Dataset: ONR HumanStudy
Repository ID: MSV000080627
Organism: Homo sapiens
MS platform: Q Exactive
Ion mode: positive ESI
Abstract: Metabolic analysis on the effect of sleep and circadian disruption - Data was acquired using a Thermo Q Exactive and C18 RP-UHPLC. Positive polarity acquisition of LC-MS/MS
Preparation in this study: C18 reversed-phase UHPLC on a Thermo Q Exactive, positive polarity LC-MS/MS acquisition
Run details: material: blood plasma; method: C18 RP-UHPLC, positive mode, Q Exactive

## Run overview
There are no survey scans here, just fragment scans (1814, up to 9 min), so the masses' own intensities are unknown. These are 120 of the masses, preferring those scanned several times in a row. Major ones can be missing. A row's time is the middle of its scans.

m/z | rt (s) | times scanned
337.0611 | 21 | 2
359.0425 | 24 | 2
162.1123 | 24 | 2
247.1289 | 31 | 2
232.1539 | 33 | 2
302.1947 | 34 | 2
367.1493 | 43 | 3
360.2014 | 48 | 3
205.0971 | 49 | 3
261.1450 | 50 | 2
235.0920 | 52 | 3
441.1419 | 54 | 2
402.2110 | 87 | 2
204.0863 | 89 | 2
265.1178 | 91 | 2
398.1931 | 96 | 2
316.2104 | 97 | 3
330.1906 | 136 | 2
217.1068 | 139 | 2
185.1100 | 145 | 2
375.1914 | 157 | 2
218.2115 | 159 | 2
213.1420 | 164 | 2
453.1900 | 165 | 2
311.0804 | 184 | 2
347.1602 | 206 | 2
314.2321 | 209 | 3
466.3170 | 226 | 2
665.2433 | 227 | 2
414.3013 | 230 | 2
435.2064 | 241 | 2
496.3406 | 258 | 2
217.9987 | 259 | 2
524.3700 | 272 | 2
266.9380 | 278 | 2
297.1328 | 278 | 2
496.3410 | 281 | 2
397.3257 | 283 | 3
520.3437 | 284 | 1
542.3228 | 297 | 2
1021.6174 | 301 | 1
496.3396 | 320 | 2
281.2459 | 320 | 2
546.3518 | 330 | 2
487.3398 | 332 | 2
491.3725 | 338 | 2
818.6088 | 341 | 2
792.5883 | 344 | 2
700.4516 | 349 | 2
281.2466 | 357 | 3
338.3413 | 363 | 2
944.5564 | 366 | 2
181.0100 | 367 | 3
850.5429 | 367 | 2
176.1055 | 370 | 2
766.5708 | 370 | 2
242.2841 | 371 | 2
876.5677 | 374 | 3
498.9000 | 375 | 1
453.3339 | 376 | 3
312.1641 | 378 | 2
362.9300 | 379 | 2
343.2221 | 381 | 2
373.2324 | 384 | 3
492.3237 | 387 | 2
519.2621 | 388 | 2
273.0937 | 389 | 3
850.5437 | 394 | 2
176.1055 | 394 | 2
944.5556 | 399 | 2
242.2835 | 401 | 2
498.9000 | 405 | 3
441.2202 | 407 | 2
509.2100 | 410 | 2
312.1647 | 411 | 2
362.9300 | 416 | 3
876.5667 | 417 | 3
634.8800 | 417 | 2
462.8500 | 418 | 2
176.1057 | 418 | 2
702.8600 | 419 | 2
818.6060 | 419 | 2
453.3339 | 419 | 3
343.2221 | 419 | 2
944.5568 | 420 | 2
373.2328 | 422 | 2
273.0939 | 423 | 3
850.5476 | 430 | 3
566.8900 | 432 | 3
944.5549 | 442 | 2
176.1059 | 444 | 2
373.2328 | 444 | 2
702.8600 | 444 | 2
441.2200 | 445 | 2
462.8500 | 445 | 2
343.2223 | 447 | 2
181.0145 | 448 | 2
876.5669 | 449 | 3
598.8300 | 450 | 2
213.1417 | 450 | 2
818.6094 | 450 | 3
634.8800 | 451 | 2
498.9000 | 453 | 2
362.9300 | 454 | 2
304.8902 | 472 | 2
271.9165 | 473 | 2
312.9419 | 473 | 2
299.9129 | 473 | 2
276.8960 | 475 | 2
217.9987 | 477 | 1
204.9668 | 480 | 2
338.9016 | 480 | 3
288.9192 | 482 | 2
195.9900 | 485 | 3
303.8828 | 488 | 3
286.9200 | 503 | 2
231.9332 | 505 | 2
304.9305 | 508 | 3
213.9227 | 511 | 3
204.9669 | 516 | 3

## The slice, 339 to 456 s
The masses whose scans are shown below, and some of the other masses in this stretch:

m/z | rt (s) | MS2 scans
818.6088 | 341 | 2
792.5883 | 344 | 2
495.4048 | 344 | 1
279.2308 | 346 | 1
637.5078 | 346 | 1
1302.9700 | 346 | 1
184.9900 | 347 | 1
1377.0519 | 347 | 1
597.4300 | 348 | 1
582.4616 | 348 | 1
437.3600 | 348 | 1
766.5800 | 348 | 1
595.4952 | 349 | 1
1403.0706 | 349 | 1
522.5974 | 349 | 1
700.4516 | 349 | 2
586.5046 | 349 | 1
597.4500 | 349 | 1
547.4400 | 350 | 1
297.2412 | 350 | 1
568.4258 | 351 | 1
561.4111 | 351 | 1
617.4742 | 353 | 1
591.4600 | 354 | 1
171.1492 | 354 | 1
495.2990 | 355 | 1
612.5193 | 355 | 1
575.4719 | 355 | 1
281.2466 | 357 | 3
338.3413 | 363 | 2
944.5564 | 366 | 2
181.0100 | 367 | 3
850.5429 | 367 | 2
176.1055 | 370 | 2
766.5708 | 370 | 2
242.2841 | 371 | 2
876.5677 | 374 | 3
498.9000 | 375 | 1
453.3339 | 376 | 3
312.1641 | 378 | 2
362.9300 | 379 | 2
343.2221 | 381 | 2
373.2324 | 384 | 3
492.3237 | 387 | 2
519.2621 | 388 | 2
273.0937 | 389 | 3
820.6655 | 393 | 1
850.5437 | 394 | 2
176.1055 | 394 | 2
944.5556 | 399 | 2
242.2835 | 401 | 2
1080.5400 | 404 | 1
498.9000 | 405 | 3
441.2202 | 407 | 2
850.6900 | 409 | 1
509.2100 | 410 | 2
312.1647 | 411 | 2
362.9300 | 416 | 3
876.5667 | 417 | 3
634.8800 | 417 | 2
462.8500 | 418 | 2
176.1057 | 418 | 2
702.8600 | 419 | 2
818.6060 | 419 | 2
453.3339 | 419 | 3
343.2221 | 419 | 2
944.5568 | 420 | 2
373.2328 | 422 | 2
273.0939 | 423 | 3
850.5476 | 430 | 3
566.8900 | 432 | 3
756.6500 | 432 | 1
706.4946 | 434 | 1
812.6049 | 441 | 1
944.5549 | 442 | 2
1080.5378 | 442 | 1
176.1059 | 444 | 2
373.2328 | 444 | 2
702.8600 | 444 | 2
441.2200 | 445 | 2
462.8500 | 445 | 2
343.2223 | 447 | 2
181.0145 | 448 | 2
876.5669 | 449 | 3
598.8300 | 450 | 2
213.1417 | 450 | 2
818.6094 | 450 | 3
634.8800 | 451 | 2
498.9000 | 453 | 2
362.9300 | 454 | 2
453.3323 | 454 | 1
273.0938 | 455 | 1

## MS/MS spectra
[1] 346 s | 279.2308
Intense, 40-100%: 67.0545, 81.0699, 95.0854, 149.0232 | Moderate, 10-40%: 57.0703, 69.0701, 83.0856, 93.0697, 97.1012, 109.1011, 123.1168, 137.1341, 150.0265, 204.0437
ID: Composition C18H31O2+; not identified further. Confidence 1.00.
Fragment ions:
m/z 57.0703 C4H9+
m/z 67.0545 C5H7+
m/z 69.0701 C5H9+
m/z 81.0699 C6H9+ loss of C12H22O2
m/z 83.0856 C6H11+ loss of C12H20O2
m/z 93.0697 C7H9+ loss of C11H22O2
m/z 95.0854 C7H11+ loss of C11H20O2
m/z 97.1012 C7H13+ loss of C11H18O2
m/z 109.1011 C8H13+ loss of C10H18O2
m/z 123.1168 C9H15+ loss of C9H16O2

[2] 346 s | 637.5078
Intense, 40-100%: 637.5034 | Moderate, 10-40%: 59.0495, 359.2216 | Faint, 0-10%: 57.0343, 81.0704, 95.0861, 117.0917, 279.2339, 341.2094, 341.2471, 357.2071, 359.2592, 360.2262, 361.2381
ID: Low-mass fragments fit 117.0917 C6H13O2+, 95.0861 C7H11+, 81.0704 C6H9+, 59.0495 C3H7O+, 57.0343 C3H5O+. Formula: undetermined. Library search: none.

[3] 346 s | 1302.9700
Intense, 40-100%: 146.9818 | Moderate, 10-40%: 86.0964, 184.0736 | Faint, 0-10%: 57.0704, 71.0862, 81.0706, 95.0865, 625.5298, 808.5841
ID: Composition C72H136NO18+; not identified further. Another ion of the same compound would help confirm this. Some main peaks are unassigned, so the spectrum may be mixed.

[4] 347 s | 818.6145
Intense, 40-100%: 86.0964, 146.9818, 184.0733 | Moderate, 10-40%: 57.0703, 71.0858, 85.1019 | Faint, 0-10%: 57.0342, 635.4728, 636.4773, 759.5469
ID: Low-mass fragments fit 86.0964 C5H12N+, 85.1019 C6H13+, 71.0858 C5H11+, 57.0703 C4H9+. Formula: undetermined. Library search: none.

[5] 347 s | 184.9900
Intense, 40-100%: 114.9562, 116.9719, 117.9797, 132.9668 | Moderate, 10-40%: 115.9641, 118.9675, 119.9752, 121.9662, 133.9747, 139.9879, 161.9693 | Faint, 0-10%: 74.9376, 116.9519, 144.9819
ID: Likely inorganic or metal-containing ion. Confidence 0.80.

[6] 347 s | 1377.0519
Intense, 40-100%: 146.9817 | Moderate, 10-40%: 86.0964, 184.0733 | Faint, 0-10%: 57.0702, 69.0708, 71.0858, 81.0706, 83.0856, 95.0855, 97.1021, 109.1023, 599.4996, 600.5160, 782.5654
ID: Low-mass fragments fit 86.0964 C5H12N+, 57.0702 C4H9+. Formula: undetermined. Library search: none.

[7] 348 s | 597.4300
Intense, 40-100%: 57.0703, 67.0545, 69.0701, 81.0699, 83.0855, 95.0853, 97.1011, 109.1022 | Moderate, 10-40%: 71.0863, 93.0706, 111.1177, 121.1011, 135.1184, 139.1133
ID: Low-mass fragments fit 121.1011 C9H13+, 111.1177 C8H15+, 97.1011 C7H13+, 95.0853 C7H11+, 93.0706 C7H9+, 83.0855 C6H11+, 81.0699 C6H9+, 71.0863 C5H11+, 69.0701 C5H9+, 67.0545 C5H7+, 57.0703 C4H9+. Formula: undetermined. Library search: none.

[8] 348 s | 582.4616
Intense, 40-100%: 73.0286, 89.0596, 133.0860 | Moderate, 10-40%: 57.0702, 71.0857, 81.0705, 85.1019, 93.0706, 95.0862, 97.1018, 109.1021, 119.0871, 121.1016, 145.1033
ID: Low-mass fragments fit 121.1016 C9H13+, 109.1021 C8H13+, 97.1018 C7H13+, 95.0862 C7H11+, 93.0706 C7H9+, 89.0596 C4H9O2+, 85.1019 C6H13+, 81.0705 C6H9+, 73.0286 C3H5O2+, 71.0857 C5H11+, 57.0702 C4H9+. Formula: undetermined. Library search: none.

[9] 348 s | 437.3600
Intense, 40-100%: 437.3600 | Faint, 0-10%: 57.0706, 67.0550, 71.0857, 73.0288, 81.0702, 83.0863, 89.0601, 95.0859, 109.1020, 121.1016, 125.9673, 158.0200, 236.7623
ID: Ion formula probably C27H49O4+. The call may need more than this one scan. Confidence 0.63.
Fragment ions:
m/z 57.0706 C4H9+
m/z 67.0550 C5H7+
m/z 71.0857 C5H11+
m/z 73.0288 C3H5O2+
m/z 81.0702 C6H9+
m/z 83.0863 C6H11+
m/z 95.0859 C7H11+
m/z 109.1020 C8H13+
m/z 121.1016 C9H13+
m/z 437.3600 C27H49O4+ precursor

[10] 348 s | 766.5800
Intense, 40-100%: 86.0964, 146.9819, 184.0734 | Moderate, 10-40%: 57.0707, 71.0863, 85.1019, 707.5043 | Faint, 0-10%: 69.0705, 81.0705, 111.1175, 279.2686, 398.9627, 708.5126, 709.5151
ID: Neutral losses: C3H9N to 707.5043. Low-mass fragments fit 111.1175 C8H15+, 86.0964 C5H12N+, 85.1019 C6H13+, 81.0705 C6H9+, 71.0863 C5H11+, 69.0705 C5H9+, 57.0707 C4H9+. Formula: undetermined. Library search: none.

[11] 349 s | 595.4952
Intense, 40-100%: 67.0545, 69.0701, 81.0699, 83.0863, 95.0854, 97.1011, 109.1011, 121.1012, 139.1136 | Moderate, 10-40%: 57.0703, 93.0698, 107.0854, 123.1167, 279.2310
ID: Likely formula C36H66O6 ([M+H]+, ion C36H67O6+). Confidence 0.86.
Fragment ions:
m/z 57.0703 C4H9+
m/z 67.0545 C5H7+
m/z 69.0701 C5H9+
m/z 81.0699 C6H9+
m/z 83.0863 C6H11+
m/z 93.0698 C7H9+
m/z 95.0854 C7H11+
m/z 97.1011 C7H13+
m/z 107.0854 C8H11+
m/z 109.1011 C8H13+
m/z 121.1012 C9H13+
m/z 123.1167 C9H15+
m/z 279.2310 C18H31O2+

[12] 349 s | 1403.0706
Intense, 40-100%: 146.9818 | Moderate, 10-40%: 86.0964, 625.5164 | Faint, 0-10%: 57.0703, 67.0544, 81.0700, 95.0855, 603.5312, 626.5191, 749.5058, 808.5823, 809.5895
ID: Low-mass fragments fit 95.0855 C7H11+, 86.0964 C5H12N+, 81.0700 C6H9+. Formula: undetermined. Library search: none.

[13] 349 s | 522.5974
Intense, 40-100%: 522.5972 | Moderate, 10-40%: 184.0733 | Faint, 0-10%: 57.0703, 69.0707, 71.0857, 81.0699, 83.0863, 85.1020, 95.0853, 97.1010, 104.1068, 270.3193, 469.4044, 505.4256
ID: Low-mass fragments fit 104.1068 C5H14NO+, 97.1010 C7H13+, 95.0853 C7H11+, 85.1020 C6H13+, 83.0863 C6H11+, 81.0699 C6H9+, 71.0857 C5H11+, 69.0707 C5H9+, 57.0703 C4H9+. Formula: undetermined. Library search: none.

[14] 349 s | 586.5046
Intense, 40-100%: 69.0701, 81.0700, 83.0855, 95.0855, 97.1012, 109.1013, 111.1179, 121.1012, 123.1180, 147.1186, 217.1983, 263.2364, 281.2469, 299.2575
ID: Ion formula probably C34H68NO6+. Confidence 0.68.
Fragment ions:
m/z 69.0701 C5H9+
m/z 81.0700 C6H9+
m/z 83.0855 C6H11+
m/z 95.0855 C7H11+
m/z 97.1012 C7H13+
m/z 109.1013 C8H13+
m/z 121.1012 C9H13+
m/z 263.2364 C18H31O+
m/z 281.2469 C18H33O2+
m/z 299.2575 C18H35O3+

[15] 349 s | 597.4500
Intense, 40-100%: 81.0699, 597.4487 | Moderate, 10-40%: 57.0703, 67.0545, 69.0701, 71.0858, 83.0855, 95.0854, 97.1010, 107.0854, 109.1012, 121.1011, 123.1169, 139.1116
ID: Formula candidates: C38H61O5+ 0.53. If C38H61O5+: fragment formulas: 139.1116 C9H15O+, 123.1169 C9H15+, 121.1011 C9H13+, 109.1012 C8H13+, 107.0854 C8H11+, 97.1010 C7H13+, 95.0854 C7H11+, 83.0855 C6H11+, 81.0699 C6H9+, 71.0858 C5H11+, 69.0701 C5H9+, 67.0545 C5H7+, 57.0703 C4H9+. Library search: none.

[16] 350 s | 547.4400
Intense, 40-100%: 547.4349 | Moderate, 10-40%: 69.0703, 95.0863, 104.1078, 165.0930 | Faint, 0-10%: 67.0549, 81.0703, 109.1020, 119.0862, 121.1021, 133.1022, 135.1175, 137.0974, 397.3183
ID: Ion formula probably C30H60NO7+. The selected precursor is its M+1 isotope peak. Confidence 0.81.

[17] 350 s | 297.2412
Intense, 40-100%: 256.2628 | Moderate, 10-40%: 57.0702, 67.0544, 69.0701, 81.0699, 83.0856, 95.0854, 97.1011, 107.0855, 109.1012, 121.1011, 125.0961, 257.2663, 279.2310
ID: Composition C18H33O3+; not identified further. Confidence 1.00.
Fragment ions:
m/z 57.0702 C4H9+
m/z 67.0544 C5H7+
m/z 69.0701 C5H9+
m/z 81.0699 C6H9+
m/z 83.0856 C6H11+
m/z 95.0854 C7H11+
m/z 97.1011 C7H13+
m/z 107.0855 C8H11+ loss of C10H22O3
m/z 109.1012 C8H13+ loss of C10H20O3
m/z 121.1011 C9H13+ loss of C9H20O3
m/z 125.0961 C8H13O+ loss of C10H20O2
m/z 279.2310 C18H31O2+ loss of H2O

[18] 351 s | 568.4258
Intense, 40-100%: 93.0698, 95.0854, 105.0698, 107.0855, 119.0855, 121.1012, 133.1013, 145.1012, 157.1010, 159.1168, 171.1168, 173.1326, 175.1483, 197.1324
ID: Low-mass fragments fit 173.1326 C13H17+, 171.1168 C13H15+, 159.1168 C12H15+, 157.1010 C12H13+, 145.1012 C11H13+, 133.1013 C10H13+, 121.1012 C9H13+, 119.0855 C9H11+, 107.0855 C8H11+, 105.0698 C8H9+, 95.0854 C7H11+, 93.0698 C7H9+. Formula: undetermined. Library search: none.

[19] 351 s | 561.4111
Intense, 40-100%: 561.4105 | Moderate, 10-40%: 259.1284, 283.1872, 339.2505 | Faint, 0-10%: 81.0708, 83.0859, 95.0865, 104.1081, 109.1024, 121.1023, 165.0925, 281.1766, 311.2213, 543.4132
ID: Ion formula probably C32H58NaO6+. This scan alone may not settle the call. Confidence 0.65.
Fragment ions:
m/z 81.0708 C6H9+
m/z 83.0859 C6H11+
m/z 95.0865 C7H11+
m/z 283.1872 C14H28NaO4+
m/z 311.2213 C18H31O4+
m/z 339.2505 C18H36NaO4+
m/z 561.4105 C32H58NaO6+ precursor

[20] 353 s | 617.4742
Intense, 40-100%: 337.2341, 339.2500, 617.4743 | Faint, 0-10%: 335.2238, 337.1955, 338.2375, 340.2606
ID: Elutes with scan 11, and together they fit one molecule, C36H66O6, as [M+H]+ there and [M+Na]+ here. So this ion is probably C36H66NaO6+.
Fragment ions:
m/z 337.2341 C18H34NaO4+
m/z 339.2500 C18H36NaO4+
m/z 617.4743 C36H66NaO6+ precursor

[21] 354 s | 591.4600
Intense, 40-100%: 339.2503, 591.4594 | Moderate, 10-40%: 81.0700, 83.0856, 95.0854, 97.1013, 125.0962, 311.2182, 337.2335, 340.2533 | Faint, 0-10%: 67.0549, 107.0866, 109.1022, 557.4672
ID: Low-mass fragments fit 97.1013 C7H13+, 95.0854 C7H11+, 83.0856 C6H11+, 81.0700 C6H9+, 67.0549 C5H7+. Formula: undetermined. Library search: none.

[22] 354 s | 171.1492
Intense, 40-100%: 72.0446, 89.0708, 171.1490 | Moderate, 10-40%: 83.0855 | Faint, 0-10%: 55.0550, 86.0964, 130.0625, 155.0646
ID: Likely formula C9H18N2O ([M+H]+, ion C9H19N2O+). Confidence 0.88.
Fragment ions:
m/z 55.0550 C4H7+ loss of C5H12N2O
m/z 72.0446 C3H6NO+ loss of C6H13N
m/z 83.0855 C6H11+ loss of C3H8N2O
m/z 86.0964 C5H12N+ loss of C4H7NO
m/z 89.0708 C3H9N2O+ loss of C6H10
m/z 171.1490 C9H19N2O+ precursor
Possible structures for C9H18N2O [M+H]+ (probability):
3-Cyclohexyl-1,1-dimethylurea, CN(C)C(=O)NC1CCCCC1, p=0.27
other, p=0.73

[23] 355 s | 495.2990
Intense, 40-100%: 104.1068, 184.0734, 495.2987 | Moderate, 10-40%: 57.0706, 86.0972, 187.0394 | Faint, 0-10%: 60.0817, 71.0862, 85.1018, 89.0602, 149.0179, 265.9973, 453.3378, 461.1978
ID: Low-mass fragments fit 104.1068 C5H14NO+, 86.0972 C5H12N+, 85.1018 C6H13+, 57.0706 C4H9+. Formula: undetermined. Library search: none.

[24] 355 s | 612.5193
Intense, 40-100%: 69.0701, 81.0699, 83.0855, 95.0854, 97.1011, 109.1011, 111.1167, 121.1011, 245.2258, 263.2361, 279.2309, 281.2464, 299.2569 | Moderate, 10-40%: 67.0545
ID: Likely the lipid FA 36:3;O4 (C36H66O6, [M+NH4]+). Confidence 0.79.
Fragment ions:
m/z 67.0545 C5H7+
m/z 69.0701 C5H9+
m/z 81.0699 C6H9+
m/z 83.0855 C6H11+
m/z 95.0854 C7H11+
m/z 97.1011 C7H13+
m/z 109.1011 C8H13+
m/z 111.1167 C8H15+
m/z 121.1011 C9H13+
m/z 245.2258 C18H29+
m/z 263.2361 C18H31O+
m/z 279.2309 C18H31O2+
m/z 281.2464 C18H33O2+
m/z 299.2569 C18H35O3+

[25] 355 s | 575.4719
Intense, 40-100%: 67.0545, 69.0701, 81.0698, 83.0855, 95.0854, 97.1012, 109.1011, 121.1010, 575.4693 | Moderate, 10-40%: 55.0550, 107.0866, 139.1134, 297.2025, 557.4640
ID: Neutral losses: H2O to 557.4640. Low-mass fragments fit 121.1010 C9H13+, 109.1011 C8H13+, 97.1012 C7H13+, 95.0854 C7H11+, 83.0855 C6H11+, 81.0698 C6H9+, 69.0701 C5H9+, 67.0545 C5H7+, 55.0550 C4H7+. Formula: undetermined. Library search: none.

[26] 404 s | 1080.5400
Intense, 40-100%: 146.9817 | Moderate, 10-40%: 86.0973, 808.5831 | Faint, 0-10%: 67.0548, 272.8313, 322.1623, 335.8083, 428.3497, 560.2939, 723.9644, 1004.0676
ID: Low-mass fragments fit 86.0973 C5H12N+, 67.0548 C5H7+. Formula: undetermined. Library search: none.

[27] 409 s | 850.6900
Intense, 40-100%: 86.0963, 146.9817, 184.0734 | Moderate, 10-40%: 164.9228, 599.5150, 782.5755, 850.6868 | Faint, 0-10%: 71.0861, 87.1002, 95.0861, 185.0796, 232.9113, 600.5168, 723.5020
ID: Low-mass fragments fit 86.0963 C5H12N+, 71.0861 C5H11+. Formula: undetermined. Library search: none.

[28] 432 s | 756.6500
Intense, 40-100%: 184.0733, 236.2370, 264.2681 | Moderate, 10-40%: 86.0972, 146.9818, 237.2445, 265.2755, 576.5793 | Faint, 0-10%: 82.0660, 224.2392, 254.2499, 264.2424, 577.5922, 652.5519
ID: Low-mass fragments fit 86.0972 C5H12N+, 82.0660 C5H8N+. Formula: undetermined. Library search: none.

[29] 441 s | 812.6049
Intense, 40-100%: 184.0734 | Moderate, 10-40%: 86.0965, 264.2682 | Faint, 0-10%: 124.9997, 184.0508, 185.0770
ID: Tentatively the lipid PC 38:4 (C46H84NO8P, [M+H]+). The selected precursor is its M+2 isotope peak. Confidence 0.58.

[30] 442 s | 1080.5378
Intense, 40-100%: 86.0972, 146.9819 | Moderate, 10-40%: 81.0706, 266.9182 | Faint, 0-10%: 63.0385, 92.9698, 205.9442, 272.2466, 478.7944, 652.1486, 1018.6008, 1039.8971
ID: Low-mass fragments fit 86.0972 C5H12N+, 81.0706 C6H9+. Formula: undetermined. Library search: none.

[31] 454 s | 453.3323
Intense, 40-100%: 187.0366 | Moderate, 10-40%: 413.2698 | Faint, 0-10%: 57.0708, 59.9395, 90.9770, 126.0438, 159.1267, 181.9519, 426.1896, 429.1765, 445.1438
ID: Low-mass fragments fit 57.0708 C4H9+. Formula candidates: C23H50O6P+ 0.18. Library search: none.

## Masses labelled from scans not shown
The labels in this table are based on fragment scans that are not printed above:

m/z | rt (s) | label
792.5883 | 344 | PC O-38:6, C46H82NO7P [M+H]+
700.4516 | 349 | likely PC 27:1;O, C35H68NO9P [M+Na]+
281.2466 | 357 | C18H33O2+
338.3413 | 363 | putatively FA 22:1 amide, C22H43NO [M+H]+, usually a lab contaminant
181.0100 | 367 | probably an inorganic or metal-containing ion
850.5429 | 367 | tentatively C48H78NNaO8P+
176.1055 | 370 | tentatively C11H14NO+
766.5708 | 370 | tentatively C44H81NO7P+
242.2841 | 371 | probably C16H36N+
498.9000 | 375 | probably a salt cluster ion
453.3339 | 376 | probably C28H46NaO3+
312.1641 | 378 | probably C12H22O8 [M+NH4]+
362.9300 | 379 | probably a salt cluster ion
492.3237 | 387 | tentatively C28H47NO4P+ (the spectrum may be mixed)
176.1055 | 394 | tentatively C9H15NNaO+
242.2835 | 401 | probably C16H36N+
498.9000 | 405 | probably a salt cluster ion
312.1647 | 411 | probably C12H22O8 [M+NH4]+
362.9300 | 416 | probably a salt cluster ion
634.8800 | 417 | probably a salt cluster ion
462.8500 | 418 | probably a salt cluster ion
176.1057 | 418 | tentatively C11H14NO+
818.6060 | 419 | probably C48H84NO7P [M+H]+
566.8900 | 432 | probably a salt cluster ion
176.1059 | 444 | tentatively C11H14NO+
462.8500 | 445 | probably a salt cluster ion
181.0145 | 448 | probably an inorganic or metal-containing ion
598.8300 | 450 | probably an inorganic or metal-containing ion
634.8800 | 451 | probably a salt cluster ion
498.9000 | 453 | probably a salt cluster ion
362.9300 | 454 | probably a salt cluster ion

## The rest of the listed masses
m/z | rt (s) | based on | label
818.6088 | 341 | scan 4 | unassigned
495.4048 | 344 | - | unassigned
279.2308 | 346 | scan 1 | C18H31O2+
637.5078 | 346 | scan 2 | unassigned
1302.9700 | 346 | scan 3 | probably C72H136NO18+ (the spectrum may be mixed)
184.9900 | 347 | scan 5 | probably an inorganic or metal-containing ion
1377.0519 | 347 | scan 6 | unassigned
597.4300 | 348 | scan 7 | unassigned
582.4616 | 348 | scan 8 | unassigned
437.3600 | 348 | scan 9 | tentatively C27H49O4+
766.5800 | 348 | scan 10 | unassigned
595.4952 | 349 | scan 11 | probably C36H66O6 [M+H]+
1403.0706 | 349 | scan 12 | unassigned
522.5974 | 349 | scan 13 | unassigned
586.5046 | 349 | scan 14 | tentatively C34H68NO6+
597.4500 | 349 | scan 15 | unassigned
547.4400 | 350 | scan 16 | perhaps an isotope peak of C30H60NO7+
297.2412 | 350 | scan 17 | C18H33O3+
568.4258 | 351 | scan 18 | unassigned
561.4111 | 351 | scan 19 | tentatively C32H58NaO6+
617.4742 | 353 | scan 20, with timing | probably [M+Na]+ of the molecule that gives 612.5193 (likely FA 36:3;O4)
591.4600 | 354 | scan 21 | unassigned
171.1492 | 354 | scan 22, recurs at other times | probably C9H18N2O [M+H]+ (perhaps background, or a peak's tail)
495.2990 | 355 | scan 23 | unassigned
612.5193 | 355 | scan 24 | likely FA 36:3;O4, C36H66O6 [M+NH4]+
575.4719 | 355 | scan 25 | unassigned
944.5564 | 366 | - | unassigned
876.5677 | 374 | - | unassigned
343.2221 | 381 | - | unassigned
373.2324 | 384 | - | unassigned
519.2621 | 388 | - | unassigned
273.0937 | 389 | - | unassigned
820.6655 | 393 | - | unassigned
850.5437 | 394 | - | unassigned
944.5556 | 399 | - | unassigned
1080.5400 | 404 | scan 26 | unassigned
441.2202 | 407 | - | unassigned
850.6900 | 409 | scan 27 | unassigned
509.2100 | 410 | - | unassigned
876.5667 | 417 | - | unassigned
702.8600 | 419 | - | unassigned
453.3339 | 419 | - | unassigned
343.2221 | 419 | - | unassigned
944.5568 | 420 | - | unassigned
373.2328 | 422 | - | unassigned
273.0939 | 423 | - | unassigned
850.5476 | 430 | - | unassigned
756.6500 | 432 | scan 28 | unassigned
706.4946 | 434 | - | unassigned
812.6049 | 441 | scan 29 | perhaps an isotope peak of C46H85NO8P+
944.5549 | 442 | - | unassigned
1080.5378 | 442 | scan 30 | unassigned
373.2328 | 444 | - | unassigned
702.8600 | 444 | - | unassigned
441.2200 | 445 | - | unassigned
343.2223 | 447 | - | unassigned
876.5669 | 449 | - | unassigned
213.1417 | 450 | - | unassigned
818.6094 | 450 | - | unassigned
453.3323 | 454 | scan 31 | unassigned
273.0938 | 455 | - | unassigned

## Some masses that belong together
- At 355 s, 2 masses probably come from one molecule, likely FA 36:3;O4 (C36H66O6): 612.5193 [M+NH4]+ and 617.4742 [M+Na]+.